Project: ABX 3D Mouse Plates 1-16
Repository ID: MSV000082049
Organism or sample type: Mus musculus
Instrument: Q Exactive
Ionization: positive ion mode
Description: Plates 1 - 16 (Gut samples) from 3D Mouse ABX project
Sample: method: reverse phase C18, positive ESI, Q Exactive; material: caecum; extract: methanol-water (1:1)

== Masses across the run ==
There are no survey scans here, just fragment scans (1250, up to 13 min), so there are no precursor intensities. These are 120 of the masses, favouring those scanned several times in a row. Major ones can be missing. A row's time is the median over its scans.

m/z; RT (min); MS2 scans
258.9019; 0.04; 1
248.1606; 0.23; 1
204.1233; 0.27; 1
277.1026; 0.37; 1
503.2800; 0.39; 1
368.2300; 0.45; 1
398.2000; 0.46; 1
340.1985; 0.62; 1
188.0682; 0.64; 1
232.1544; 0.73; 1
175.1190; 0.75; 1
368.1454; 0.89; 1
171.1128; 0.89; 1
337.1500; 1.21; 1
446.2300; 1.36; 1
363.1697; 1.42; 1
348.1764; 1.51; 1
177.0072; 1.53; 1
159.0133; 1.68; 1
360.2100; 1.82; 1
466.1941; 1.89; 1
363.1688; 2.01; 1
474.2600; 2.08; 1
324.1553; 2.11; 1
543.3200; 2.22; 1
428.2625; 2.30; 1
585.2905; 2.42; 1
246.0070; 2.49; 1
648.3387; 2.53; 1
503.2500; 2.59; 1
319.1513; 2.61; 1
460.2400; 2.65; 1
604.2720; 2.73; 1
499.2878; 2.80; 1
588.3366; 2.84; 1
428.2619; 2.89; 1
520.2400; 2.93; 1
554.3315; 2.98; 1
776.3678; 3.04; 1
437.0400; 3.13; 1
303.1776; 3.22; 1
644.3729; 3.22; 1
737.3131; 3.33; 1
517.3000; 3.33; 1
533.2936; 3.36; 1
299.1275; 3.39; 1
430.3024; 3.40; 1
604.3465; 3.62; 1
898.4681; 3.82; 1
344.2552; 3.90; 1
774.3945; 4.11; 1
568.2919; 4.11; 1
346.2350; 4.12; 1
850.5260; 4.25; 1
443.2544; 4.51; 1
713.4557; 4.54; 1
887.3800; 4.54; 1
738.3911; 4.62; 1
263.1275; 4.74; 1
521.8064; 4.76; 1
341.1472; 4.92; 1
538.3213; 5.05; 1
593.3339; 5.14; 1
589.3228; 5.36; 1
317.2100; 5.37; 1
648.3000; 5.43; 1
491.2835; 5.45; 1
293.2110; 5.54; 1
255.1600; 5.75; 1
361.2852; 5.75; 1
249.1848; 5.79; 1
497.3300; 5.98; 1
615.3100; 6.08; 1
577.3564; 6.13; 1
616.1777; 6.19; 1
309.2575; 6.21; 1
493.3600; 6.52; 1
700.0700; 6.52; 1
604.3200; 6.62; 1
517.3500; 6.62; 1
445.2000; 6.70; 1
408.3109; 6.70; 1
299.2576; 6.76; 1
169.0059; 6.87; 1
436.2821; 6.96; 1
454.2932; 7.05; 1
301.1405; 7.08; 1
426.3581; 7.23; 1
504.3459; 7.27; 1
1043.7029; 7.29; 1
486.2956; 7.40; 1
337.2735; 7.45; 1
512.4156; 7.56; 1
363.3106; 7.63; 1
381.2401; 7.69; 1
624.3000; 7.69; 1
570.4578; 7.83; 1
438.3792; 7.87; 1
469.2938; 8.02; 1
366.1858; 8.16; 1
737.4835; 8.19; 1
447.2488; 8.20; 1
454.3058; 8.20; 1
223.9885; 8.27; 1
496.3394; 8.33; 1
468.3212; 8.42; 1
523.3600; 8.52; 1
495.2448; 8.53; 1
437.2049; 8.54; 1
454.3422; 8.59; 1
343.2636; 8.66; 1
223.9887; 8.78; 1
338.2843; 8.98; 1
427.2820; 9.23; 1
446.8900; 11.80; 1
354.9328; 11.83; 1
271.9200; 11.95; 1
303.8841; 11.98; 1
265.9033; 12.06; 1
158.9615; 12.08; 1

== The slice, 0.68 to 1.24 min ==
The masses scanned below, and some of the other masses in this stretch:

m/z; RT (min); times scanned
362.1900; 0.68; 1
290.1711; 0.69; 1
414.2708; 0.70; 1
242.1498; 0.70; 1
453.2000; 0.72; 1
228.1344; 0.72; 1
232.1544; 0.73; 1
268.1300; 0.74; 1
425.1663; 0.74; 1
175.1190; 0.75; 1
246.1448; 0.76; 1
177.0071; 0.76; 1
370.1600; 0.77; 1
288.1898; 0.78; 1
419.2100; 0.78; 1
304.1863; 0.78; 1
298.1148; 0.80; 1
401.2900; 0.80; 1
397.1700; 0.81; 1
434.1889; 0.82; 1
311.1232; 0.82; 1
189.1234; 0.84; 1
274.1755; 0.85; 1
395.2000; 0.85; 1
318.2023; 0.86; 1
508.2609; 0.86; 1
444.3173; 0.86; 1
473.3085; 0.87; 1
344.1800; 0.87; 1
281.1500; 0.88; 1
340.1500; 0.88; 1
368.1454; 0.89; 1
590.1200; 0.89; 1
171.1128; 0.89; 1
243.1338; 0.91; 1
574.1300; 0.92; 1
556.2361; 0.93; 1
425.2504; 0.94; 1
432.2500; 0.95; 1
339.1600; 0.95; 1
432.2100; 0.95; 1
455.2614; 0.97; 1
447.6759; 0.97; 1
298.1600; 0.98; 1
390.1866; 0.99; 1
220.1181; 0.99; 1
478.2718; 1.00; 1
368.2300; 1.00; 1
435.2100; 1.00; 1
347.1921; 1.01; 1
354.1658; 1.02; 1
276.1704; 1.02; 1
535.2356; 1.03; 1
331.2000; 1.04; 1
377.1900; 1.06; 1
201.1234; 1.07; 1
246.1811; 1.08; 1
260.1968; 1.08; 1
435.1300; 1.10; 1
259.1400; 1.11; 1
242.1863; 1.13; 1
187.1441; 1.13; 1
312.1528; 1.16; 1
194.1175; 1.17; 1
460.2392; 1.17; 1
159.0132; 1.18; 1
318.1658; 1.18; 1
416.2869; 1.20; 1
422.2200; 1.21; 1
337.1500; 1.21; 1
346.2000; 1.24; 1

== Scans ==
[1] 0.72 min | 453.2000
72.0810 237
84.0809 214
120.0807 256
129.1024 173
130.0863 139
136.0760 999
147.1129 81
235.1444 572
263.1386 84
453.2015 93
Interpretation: Low-mass fragments fit 147.1129 C6H15N2O2+, 136.0760 C8H10NO+, 130.0863 C6H12NO2+, 120.0807 C8H10N+, 84.0809 C5H10N+, 72.0810 C4H10N+. Formula: undetermined. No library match.

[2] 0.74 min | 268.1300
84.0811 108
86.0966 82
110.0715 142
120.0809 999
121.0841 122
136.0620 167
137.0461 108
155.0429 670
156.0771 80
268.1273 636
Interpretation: Low-mass fragments fit 156.0771 C6H10N3O2+, 136.0620 C5H6N5+, 120.0809 C8H10N+, 110.0715 C5H8N3+, 86.0966 C5H12N+, 84.0811 C5H10N+. Formula: undetermined. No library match.

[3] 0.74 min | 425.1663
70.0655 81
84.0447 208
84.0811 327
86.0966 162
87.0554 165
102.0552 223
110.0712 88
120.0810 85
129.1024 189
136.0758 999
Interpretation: C18H25N4O8+; most likely C18H24N4O8 as [M+H]+. No structure assigned. (p = 0.95).
Candidates for C18H24N4O8 [M+H]+, with the chance of each: Asn-Glu-Tyr, NC(=O)CC(N)C(=O)NC(CCC(=O)O)C(=O)NC(Cc1ccc(O)cc1)C(=O)O: 0.50; not listed: 0.50
Fragment ions: 136.0758 C8H10NO+; 120.0810 C8H10N+; 110.0712 C5H8N3+; 102.0552 C4H8NO2+; 87.0554 C3H7N2O+; 86.0966 C5H12N+; 84.0811 C5H10N+; 84.0447 C4H6NO+; 70.0655 C4H8N+

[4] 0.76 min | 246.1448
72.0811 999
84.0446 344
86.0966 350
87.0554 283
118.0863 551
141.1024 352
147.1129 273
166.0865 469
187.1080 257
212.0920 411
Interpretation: C10H20N3O4+; most likely C10H19N3O4 as [M+H]+. No structure assigned. (p = 0.95).
Fragment ions: 187.1080 C8H15N2O3+; 166.0865 C9H12NO2+; 147.1129 C6H15N2O2+; 141.1024 C7H13N2O+; 118.0863 C5H12NO2+; 87.0554 C3H7N2O+; 86.0966 C5H12N+; 84.0446 C4H6NO+; 72.0811 C4H10N+

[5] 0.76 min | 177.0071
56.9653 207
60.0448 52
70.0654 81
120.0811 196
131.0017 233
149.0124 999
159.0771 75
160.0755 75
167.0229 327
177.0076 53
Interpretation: Likely metal adduct ion. (p = 0.58)

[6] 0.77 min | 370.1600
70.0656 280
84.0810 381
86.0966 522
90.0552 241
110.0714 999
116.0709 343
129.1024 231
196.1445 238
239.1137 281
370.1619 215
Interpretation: Low-mass fragments fit 116.0709 C5H10NO2+, 110.0714 C5H8N3+, 90.0552 C3H8NO2+, 86.0966 C5H12N+, 84.0810 C5H10N+, 70.0656 C4H8N+. Formula: undetermined. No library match.

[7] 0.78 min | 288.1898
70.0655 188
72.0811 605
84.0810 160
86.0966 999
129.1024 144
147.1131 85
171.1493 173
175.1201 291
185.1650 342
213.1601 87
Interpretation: Low-mass fragments fit 147.1131 C6H15N2O2+, 86.0966 C5H12N+, 84.0810 C5H10N+, 72.0811 C4H10N+, 70.0655 C4H8N+. Formula: undetermined. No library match.

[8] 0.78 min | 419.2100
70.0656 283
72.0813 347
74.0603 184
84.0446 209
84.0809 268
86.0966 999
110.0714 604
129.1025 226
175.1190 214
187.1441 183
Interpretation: Low-mass fragments fit 110.0714 C5H8N3+, 86.0966 C5H12N+, 84.0809 C5H10N+, 84.0446 C4H6NO+, 74.0603 C3H8NO+, 72.0813 C4H10N+, 70.0656 C4H8N+. Formula: undetermined. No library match.

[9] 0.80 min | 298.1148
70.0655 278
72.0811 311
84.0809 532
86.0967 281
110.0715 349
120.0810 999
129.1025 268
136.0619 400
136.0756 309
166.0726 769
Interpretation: Tentative composition C11H16N5O5+. (p = 0.80).
Fragment ions: 166.0726 C6H8N5O+; 136.0756 C8H10NO+; 136.0619 C5H6N5+; 120.0810 C8H10N+; 110.0715 C5H8N3+; 86.0967 C5H12N+; 84.0809 C5H10N+; 72.0811 C4H10N+; 70.0655 C4H8N+

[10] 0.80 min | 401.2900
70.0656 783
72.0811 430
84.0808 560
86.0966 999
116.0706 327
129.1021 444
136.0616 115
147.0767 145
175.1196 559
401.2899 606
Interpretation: Low-mass fragments fit 147.0767 C5H11N2O3+, 136.0616 C5H6N5+, 116.0706 C5H10NO2+, 86.0966 C5H12N+, 84.0808 C5H10N+, 72.0811 C4H10N+, 70.0656 C4H8N+. Formula: undetermined. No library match.

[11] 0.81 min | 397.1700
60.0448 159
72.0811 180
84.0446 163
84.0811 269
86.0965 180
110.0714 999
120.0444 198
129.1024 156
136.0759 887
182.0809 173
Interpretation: Tentative composition C15H26N4NaO7+. This ion alone may not settle the call. (p = 0.58).
Fragment ions: 182.0809 C9H12NO3+; 136.0759 C8H10NO+; 120.0444 C7H6NO+; 110.0714 C5H8N3+; 86.0965 C5H12N+; 84.0811 C5H10N+; 84.0446 C4H6NO+; 72.0811 C4H10N+; 60.0448 C2H6NO+

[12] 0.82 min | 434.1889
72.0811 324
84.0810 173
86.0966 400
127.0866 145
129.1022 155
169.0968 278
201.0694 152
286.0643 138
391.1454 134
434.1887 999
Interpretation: Low-mass fragments fit 127.0866 C6H11N2O+, 86.0966 C5H12N+, 84.0810 C5H10N+, 72.0811 C4H10N+. Formula: undetermined. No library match.

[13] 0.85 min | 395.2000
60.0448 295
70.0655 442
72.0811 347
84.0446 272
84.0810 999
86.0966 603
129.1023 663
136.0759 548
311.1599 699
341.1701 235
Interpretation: Low-mass fragments fit 136.0759 C8H10NO+, 86.0966 C5H12N+, 84.0810 C5H10N+, 84.0446 C4H6NO+, 72.0811 C4H10N+, 70.0655 C4H8N+, 60.0448 C2H6NO+. Formula: undetermined. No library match.

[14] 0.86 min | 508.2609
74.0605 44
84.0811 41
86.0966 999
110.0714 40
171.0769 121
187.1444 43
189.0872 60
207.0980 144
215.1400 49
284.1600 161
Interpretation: C20H38N5O10+; most likely C20H37N5O10 as [M+H]+. No structure assigned. (p = 0.85).
Fragment ions: 284.1600 C13H22N3O4+; 215.1400 C10H19N2O3+; 207.0980 C7H15N2O5+; 189.0872 C7H13N2O4+; 187.1444 C9H19N2O2+; 171.0769 C7H11N2O3+; 86.0966 C5H12N+; 84.0811 C5H10N+; 74.0605 C3H8NO+

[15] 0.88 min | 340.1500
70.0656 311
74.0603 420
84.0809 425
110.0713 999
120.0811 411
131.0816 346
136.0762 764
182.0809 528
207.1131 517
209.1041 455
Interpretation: C15H22N3O6+; most likely C15H21N3O6 as [M+H]+. No structure assigned. (p = 0.96).
Fragment ions: 209.1041 C11H15NO3+•; 207.1131 C11H15N2O2+; 182.0809 C9H12NO3+; 136.0762 C8H10NO+; 131.0816 C5H11N2O2+; 120.0811 C8H10N+; 110.0713 C5H8N3+; 84.0809 C5H10N+; 74.0603 C3H8NO+; 70.0656 C4H8N+

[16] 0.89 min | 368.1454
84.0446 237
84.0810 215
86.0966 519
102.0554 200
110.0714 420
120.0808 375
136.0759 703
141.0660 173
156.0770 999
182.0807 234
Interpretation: C16H22N3O7+; most likely C16H21N3O7 as [M+H]+. No structure assigned. (p = 0.96).
Fragment ions: 182.0807 C9H12NO3+; 156.0770 C6H10N3O2+; 141.0660 C6H9N2O2+; 136.0759 C8H10NO+; 120.0808 C8H10N+; 110.0714 C5H8N3+; 102.0554 C4H8NO2+; 86.0966 C5H12N+; 84.0810 C5H10N+; 84.0446 C4H6NO+

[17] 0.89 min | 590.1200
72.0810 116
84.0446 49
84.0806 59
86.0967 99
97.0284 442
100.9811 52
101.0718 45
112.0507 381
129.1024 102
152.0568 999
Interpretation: Low-mass fragments fit 112.0507 C4H6N3O+, 97.0284 C5H5O2+, 86.0967 C5H12N+, 84.0806 C5H10N+, 72.0810 C4H10N+. Formula: undetermined. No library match.

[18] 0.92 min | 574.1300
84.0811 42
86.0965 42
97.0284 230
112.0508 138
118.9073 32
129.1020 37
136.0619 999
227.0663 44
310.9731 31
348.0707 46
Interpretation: C19H25N7O12P+; most likely C19H24N7O12P as [M+H]+. No structure assigned. (p = 0.98).
Candidates for C19H24N7O12P [M+H]+, with the chance of each: Nc1ncnc2c1ncn2C1OC(CO)C(OP(=O)(O)OCC2OC(n3ccc(=O)[nH]c3=O)C(O)C2O)C1O: 0.25; Uridylyladenosine, Nc1ncnc2c1ncn2C1OC(COP(=O)(O)OC2C(CO)OC(n3ccc(=O)[nH]c3=O)C2O)C(O)C1O: 0.17; not listed: 0.58
Fragment ions: 136.0619 C5H6N5+; 112.0508 C4H6N3O+; 97.0284 C5H5O2+; 86.0965 C5H12N+; 84.0811 C5H10N+

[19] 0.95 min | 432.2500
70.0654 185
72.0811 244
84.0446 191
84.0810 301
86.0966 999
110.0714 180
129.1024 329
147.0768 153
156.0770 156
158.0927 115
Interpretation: Low-mass fragments fit 158.0927 C6H12N3O2+, 156.0770 C6H10N3O2+, 147.0768 C5H11N2O3+, 110.0714 C5H8N3+, 86.0966 C5H12N+, 84.0810 C5H10N+, 84.0446 C4H6NO+, 72.0811 C4H10N+, 70.0654 C4H8N+. Formula candidates: C23H34N3O5+ 0.17. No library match.

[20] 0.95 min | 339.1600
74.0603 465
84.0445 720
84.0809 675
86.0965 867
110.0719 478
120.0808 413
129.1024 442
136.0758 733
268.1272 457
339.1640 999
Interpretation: Low-mass fragments fit 136.0758 C8H10NO+, 120.0808 C8H10N+, 110.0719 C5H8N3+, 86.0965 C5H12N+, 84.0809 C5H10N+, 84.0445 C4H6NO+, 74.0603 C3H8NO+. Formula: undetermined. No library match.

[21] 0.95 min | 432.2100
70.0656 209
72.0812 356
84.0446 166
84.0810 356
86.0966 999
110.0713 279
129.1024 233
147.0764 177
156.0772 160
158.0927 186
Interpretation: C17H30N5O8+; most likely C17H29N5O8 as [M+H]+. No structure assigned. This scan alone may not settle the call. (p = 0.85).
Fragment ions: 158.0927 C6H12N3O2+; 156.0772 C6H10N3O2+; 147.0764 C5H11N2O3+; 110.0713 C5H8N3+; 86.0966 C5H12N+; 84.0810 C5H10N+; 84.0446 C4H6NO+; 72.0812 C4H10N+; 70.0656 C4H8N+

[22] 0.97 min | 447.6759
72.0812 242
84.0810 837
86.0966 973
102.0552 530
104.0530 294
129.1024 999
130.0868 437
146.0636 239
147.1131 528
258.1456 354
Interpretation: Low-mass fragments fit 147.1131 C6H15N2O2+, 130.0868 C6H12NO2+, 102.0552 C4H8NO2+, 86.0966 C5H12N+, 84.0810 C5H10N+, 72.0812 C4H10N+. Formula: undetermined. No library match.

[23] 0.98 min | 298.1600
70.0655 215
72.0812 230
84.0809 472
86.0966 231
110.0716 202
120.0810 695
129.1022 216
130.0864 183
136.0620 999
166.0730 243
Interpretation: Low-mass fragments fit 130.0864 C6H12NO2+, 120.0810 C8H10N+, 110.0716 C5H8N3+, 86.0966 C5H12N+, 84.0809 C5H10N+, 72.0812 C4H10N+, 70.0655 C4H8N+. Formula: undetermined. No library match.

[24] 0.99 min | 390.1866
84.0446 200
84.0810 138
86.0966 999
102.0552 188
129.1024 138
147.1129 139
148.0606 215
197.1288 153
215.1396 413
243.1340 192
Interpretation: [M+H]+ of C16H27N3O8; a weak lead is Leu-Glu-Glu, CC(C)CC(N)C(=O)NC(CCC(=O)O)C(=O)NC(CCC(=O)O)C(=O)O or something close to it. (p = 0.52).
Candidates for C16H27N3O8 [M+H]+, with the chance of each: Leu-Glu-Glu, CC(C)CC(N)C(=O)NC(CCC(=O)O)C(=O)NC(CCC(=O)O)C(=O)O: 0.40; Ile-Glu-Glu, CCC(C)C(N)C(=O)NC(CCC(=O)O)C(=O)NC(CCC(=O)O)C(=O)O: 0.06; not listed: 0.54
Fragment ions: 243.1340 C11H19N2O4+; 215.1396 C10H19N2O3+; 197.1288 C10H17N2O2+; 148.0606 C5H10NO4+; 147.1129 C6H15N2O2+; 102.0552 C4H8NO2+; 86.0966 C5H12N+; 84.0810 C5H10N+; 84.0446 C4H6NO+

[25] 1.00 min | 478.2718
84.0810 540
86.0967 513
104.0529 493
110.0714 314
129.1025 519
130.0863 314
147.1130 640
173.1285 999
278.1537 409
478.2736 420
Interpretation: C20H40N5O6S+; most likely C20H39N5O6S as [M+H]+. No structure assigned. (p = 0.84).
Candidates for C20H39N5O6S [M+H]+, with the chance of each: CCC(C)C(NC(=O)C(N)CO)C(=O)NC(CCSC)C(=O)NC(CCCCN)C(=O)O (in silico): 0.06; CSCCC(NC(=O)C(CC(C)C)NC(=O)C(N)CO)C(=O)NC(CCCCN)C(=O)O (in silico): 0.04; not listed: 0.90
Fragment ions: 478.2736 C20H40N5O6S+ (precursor); 278.1537 C11H24N3O3S+; 173.1285 C8H17N2O2+; 147.1130 C6H15N2O2+; 130.0863 C6H12NO2+; 110.0714 C5H8N3+; 104.0529 C4H10NS+; 86.0967 C5H12N+; 84.0810 C5H10N+

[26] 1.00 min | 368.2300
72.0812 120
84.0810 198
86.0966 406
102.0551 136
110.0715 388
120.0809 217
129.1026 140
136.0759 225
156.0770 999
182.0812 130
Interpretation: Tentative composition C17H30N5O4+. This ion alone may not settle the call. (p = 0.56).
Fragment ions: 182.0812 C9H12NO3+; 156.0770 C6H10N3O2+; 136.0759 C8H10NO+; 120.0809 C8H10N+; 110.0715 C5H8N3+; 102.0551 C4H8NO2+; 86.0966 C5H12N+; 84.0810 C5H10N+; 72.0812 C4H10N+

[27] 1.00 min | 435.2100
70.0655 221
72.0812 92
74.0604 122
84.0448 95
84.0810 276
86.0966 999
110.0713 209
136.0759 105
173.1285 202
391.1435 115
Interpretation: Tentative composition C17H31N4O9+. This scan alone may not settle the call. (p = 0.63).
Fragment ions: 173.1285 C8H17N2O2+; 136.0759 C8H10NO+; 110.0713 C5H8N3+; 86.0966 C5H12N+; 84.0810 C5H10N+; 84.0448 C4H6NO+; 74.0604 C3H8NO+; 72.0812 C4H10N+; 70.0655 C4H8N+

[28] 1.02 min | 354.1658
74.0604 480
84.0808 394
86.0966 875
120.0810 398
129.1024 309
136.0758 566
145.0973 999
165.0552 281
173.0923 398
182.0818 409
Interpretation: [M+H]+ of C16H23N3O6; a weak lead is Ala-Thr-Tyr, CC(N)C(=O)NC(C(=O)NC(Cc1ccc(O)cc1)C(=O)O)C(C)O or something close to it. (p = 0.51).
Candidates for C16H23N3O6 [M+H]+, with the chance of each: Thr-Ala-Tyr, CC(NC(=O)C(N)C(C)O)C(=O)NC(Cc1ccc(O)cc1)C(=O)O: 0.10; Ala-Thr-Tyr, CC(N)C(=O)NC(C(=O)NC(Cc1ccc(O)cc1)C(=O)O)C(C)O: 0.10; not listed: 0.80
Fragment ions: 182.0818 C9H12NO3+; 173.0923 C7H13N2O3+; 165.0552 C9H9O3+; 145.0973 C6H13N2O2+; 136.0758 C8H10NO+; 120.0810 C8H10N+; 86.0966 C5H12N+; 84.0808 C5H10N+; 74.0604 C3H8NO+

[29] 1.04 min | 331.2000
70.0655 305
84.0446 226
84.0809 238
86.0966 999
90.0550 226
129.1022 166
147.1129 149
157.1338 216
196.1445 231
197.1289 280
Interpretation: Low-mass fragments fit 157.1338 C8H17N2O+, 147.1129 C6H15N2O2+, 90.0550 C3H8NO2+, 86.0966 C5H12N+, 84.0809 C5H10N+, 84.0446 C4H6NO+, 70.0655 C4H8N+. Formula: undetermined. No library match.

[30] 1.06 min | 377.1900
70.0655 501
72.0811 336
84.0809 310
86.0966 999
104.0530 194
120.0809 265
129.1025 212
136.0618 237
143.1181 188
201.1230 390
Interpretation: Tentative composition C19H26N3O5+. The selected precursor is its M+1 isotope peak. (p = 0.50)

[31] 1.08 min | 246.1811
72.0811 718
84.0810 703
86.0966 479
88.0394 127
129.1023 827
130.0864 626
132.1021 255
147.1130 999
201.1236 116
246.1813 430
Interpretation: [M+H]+ of C11H23N3O3; a weak lead is Valyllysine, CC(C)C(N)C(=O)NC(CCCCN)C(=O)O or something close to it. (p = 0.59). Likely class: Carboxylic acids and derivatives.
Fragment ions: 246.1813 C11H24N3O3+ (precursor); 201.1236 C9H17N2O3+; 147.1130 C6H15N2O2+; 132.1021 C6H14NO2+; 130.0864 C6H12NO2+; 88.0394 C3H6NO2+; 86.0966 C5H12N+; 84.0810 C5H10N+; 72.0811 C4H10N+

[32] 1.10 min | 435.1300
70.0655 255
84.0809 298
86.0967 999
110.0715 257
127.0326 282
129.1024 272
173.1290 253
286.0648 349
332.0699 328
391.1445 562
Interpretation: Low-mass fragments fit 173.1290 C8H17N2O2+, 110.0715 C5H8N3+, 86.0967 C5H12N+, 84.0809 C5H10N+, 70.0655 C4H8N+. Formula: undetermined. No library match.

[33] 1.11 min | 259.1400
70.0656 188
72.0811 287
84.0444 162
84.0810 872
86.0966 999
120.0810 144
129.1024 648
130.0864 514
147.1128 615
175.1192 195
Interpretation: Tentative composition C10H19N4O4+. This spectrum alone may not be enough to confirm it. (p = 0.68).
Fragment ions: 175.1192 C6H15N4O2+; 147.1128 C6H15N2O2+; 130.0864 C6H12NO2+; 120.0810 C8H10N+; 86.0966 C5H12N+; 84.0810 C5H10N+; 84.0444 C4H6NO+; 72.0811 C4H10N+; 70.0656 C4H8N+

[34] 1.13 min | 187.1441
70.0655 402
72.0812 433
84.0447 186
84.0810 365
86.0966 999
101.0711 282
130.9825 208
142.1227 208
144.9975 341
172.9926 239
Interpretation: Tentative composition C9H19N2O2+. (p = 0.78).
Fragment ions: 142.1227 C8H16NO+; 101.0711 C4H9N2O+; 86.0966 C5H12N+; 84.0810 C5H10N+; 84.0447 C4H6NO+; 72.0812 C4H10N+; 70.0655 C4H8N+

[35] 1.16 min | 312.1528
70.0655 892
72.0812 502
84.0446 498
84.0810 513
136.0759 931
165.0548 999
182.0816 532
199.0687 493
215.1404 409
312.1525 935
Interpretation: Tentative composition C12H23N3NaO5+. This ion alone may not settle the call. (p = 0.59).
Fragment ions: 312.1525 C12H23N3NaO5+ (precursor); 199.0687 C6H12N2NaO4+; 182.0816 C9H12NO3+; 165.0548 C9H9O3+; 136.0759 C8H10NO+; 84.0810 C5H10N+; 84.0446 C4H6NO+; 72.0812 C4H10N+; 70.0655 C4H8N+

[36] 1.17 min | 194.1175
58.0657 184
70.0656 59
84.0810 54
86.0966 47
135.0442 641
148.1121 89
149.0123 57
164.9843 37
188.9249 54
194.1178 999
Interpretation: Tentatively (4-carboxyphenyl)methyl-trimethylazanium, C[N+](C)(C)Cc1ccc(C(=O)O)cc1 (C11H16NO2, [M]+). (p = 0.54).
Candidates for C11H16NO2 [M]+, with the chance of each: (4-carboxyphenyl)methyl-trimethylazanium, C[N+](C)(C)Cc1ccc(C(=O)O)cc1: 0.54; (3-carboxyphenyl)methyl-trimethylazanium, C[N+](C)(C)Cc1cccc(C(=O)O)c1: 0.06; not listed: 0.40
Fragment ions: 194.1178 C11H16NO2+ (precursor); 148.1121 C10H14N+; 135.0442 C8H7O2+; 86.0966 C5H12N+; 84.0810 C5H10N+; 70.0656 C4H8N+; 58.0657 C3H8N+

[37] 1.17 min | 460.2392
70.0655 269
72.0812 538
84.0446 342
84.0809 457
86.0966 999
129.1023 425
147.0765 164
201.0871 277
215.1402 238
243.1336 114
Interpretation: C19H34N5O8+; most likely C19H33N5O8 as [M+H]+. No structure assigned. (p = 0.87).
Fragment ions: 243.1336 C11H19N2O4+; 215.1402 C10H19N2O3+; 201.0871 C8H13N2O4+; 147.0765 C5H11N2O3+; 86.0966 C5H12N+; 84.0809 C5H10N+; 84.0446 C4H6NO+; 72.0812 C4H10N+; 70.0655 C4H8N+

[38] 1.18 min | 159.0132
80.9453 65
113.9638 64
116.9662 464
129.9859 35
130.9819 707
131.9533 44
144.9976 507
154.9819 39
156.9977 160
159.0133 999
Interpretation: Likely inorganic or metal-containing ion. (p = 0.80)

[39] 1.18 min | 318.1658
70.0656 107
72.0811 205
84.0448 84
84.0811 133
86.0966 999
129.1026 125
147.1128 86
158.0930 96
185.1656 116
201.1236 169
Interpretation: C13H24N3O6+; most likely C13H23N3O6 as [M+H]+. No structure assigned. (p = 0.96).
Fragment ions: 201.1236 C9H17N2O3+; 185.1656 C10H21N2O+; 158.0930 C6H12N3O2+; 147.1128 C6H15N2O2+; 86.0966 C5H12N+; 84.0811 C5H10N+; 84.0448 C4H6NO+; 72.0811 C4H10N+; 70.0656 C4H8N+

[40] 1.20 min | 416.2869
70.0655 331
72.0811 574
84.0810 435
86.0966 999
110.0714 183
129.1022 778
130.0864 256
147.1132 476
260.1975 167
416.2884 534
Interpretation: C19H38N5O5+; most likely C19H37N5O5 as [M+H]+. No structure assigned. (p = 0.98).
Fragment ions: 416.2884 C19H38N5O5+ (precursor); 260.1975 C12H26N3O3+; 147.1132 C6H15N2O2+; 130.0864 C6H12NO2+; 110.0714 C5H8N3+; 86.0966 C5H12N+; 84.0810 C5H10N+; 72.0811 C4H10N+; 70.0655 C4H8N+

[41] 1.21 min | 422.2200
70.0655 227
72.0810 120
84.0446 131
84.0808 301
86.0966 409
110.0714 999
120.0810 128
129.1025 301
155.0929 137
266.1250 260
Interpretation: Low-mass fragments fit 155.0929 C6H11N4O+, 120.0810 C8H10N+, 110.0714 C5H8N3+, 86.0966 C5H12N+, 84.0808 C5H10N+, 84.0446 C4H6NO+, 72.0810 C4H10N+, 70.0655 C4H8N+. Formula: undetermined. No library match.

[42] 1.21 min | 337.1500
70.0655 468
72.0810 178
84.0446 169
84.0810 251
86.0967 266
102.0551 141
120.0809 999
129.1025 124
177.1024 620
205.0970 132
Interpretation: [M+H]+ of C15H20N4O5; a weak lead is NCC(=O)NC(Cc1ccccc1)C(=O)NCC(=O)NCC(=O)O or something close to it. (p = 0.50).
Fragment ions: 205.0970 C11H13N2O2+; 177.1024 C10H13N2O+; 120.0809 C8H10N+; 102.0551 C4H8NO2+; 86.0967 C5H12N+; 84.0810 C5H10N+; 84.0446 C4H6NO+; 72.0810 C4H10N+; 70.0655 C4H8N+

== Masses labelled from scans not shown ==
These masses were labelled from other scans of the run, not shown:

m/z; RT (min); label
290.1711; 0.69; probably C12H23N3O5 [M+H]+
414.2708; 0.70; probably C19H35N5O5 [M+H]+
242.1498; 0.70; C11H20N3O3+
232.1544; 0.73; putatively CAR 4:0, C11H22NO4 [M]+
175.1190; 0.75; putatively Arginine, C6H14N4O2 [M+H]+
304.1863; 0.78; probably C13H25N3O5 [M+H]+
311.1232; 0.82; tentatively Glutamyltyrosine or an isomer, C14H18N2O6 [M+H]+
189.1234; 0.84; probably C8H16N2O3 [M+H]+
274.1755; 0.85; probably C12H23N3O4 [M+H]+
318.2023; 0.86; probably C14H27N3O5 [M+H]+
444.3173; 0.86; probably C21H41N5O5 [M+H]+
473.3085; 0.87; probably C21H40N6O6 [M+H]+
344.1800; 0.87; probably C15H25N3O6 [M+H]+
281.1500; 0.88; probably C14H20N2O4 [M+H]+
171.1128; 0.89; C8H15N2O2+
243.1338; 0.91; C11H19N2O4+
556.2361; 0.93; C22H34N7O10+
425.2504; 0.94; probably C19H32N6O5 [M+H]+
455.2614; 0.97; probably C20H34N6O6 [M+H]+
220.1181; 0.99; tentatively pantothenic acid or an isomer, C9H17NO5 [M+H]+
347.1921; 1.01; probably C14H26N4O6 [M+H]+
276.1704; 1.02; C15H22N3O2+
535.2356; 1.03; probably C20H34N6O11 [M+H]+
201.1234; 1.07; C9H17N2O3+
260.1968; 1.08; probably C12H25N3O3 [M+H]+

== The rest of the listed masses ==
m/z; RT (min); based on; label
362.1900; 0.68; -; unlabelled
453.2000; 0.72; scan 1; unlabelled
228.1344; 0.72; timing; probably [M+H-H2O]+ of the molecule that gives 246.1448 (C10H19N3O4)
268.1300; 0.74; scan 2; unlabelled
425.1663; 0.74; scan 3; probably C18H24N4O8 [M+H]+
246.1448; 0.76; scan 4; probably C10H19N3O4 [M+H]+
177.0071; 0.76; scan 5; probably a metal adduct ion
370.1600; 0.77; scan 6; unlabelled
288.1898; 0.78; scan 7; unlabelled
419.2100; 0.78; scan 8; unlabelled
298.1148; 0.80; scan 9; tentatively C11H16N5O5+
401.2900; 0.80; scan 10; unlabelled
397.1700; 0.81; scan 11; tentatively C15H26N4NaO7+
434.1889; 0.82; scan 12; unlabelled
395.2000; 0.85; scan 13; unlabelled
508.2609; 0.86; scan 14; probably C20H37N5O10 [M+H]+
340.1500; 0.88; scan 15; probably C15H21N3O6 [M+H]+
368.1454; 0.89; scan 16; probably C16H21N3O7 [M+H]+
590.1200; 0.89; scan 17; unlabelled
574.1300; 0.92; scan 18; probably C19H24N7O12P [M+H]+
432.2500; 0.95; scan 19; unlabelled
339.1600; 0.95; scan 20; unlabelled
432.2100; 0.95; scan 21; probably C17H29N5O8 [M+H]+
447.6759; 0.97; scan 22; unlabelled
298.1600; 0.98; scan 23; unlabelled
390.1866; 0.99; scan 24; tentatively Leu-Glu-Glu or an isomer, C16H27N3O8 [M+H]+
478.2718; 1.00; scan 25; probably C20H39N5O6S [M+H]+
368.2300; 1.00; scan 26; tentatively C17H30N5O4+
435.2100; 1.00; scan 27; tentatively C17H31N4O9+
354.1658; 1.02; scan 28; tentatively Ala-Thr-Tyr or an isomer, C16H23N3O6 [M+H]+
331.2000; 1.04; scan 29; unlabelled
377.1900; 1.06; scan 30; perhaps an isotope peak of C19H26N3O5+
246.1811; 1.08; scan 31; tentatively Valyllysine or an isomer, C11H23N3O3 [M+H]+
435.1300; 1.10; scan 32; unlabelled
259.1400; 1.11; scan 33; tentatively C10H19N4O4+
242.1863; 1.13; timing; probably [M+H-H2O]+ of the molecule that gives 260.1968 (C12H25N3O3)
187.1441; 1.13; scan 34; tentatively C9H19N2O2+
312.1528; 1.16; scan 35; tentatively C12H23N3NaO5+
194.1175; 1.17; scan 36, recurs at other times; tentatively (4-carboxyphenyl)methyl-trimethylazanium, C11H16NO2 [M]+, usually a lab contaminant (perhaps background, or a peak's tail)
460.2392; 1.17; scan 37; probably C19H33N5O8 [M+H]+
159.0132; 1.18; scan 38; probably an inorganic or metal-containing ion
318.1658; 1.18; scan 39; probably C13H23N3O6 [M+H]+
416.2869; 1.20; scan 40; probably C19H37N5O5 [M+H]+
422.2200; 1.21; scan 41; unlabelled
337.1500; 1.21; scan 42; tentatively NCC(=O)NC(Cc1ccccc1)C(=O)NCC(=O)NCC(=O)O or an isomer, C15H20N4O5 [M+H]+
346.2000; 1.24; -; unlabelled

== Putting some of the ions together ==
- At 0.76 min, 2 masses probably come from one molecule, C10H19N3O4: 246.1448 [M+H]+ and 228.1344 [M+H-H2O]+.
- At 1.08 min, 2 masses probably come from one molecule, C12H25N3O3: 260.1968 [M+H]+ and 242.1863 [M+H-H2O]+.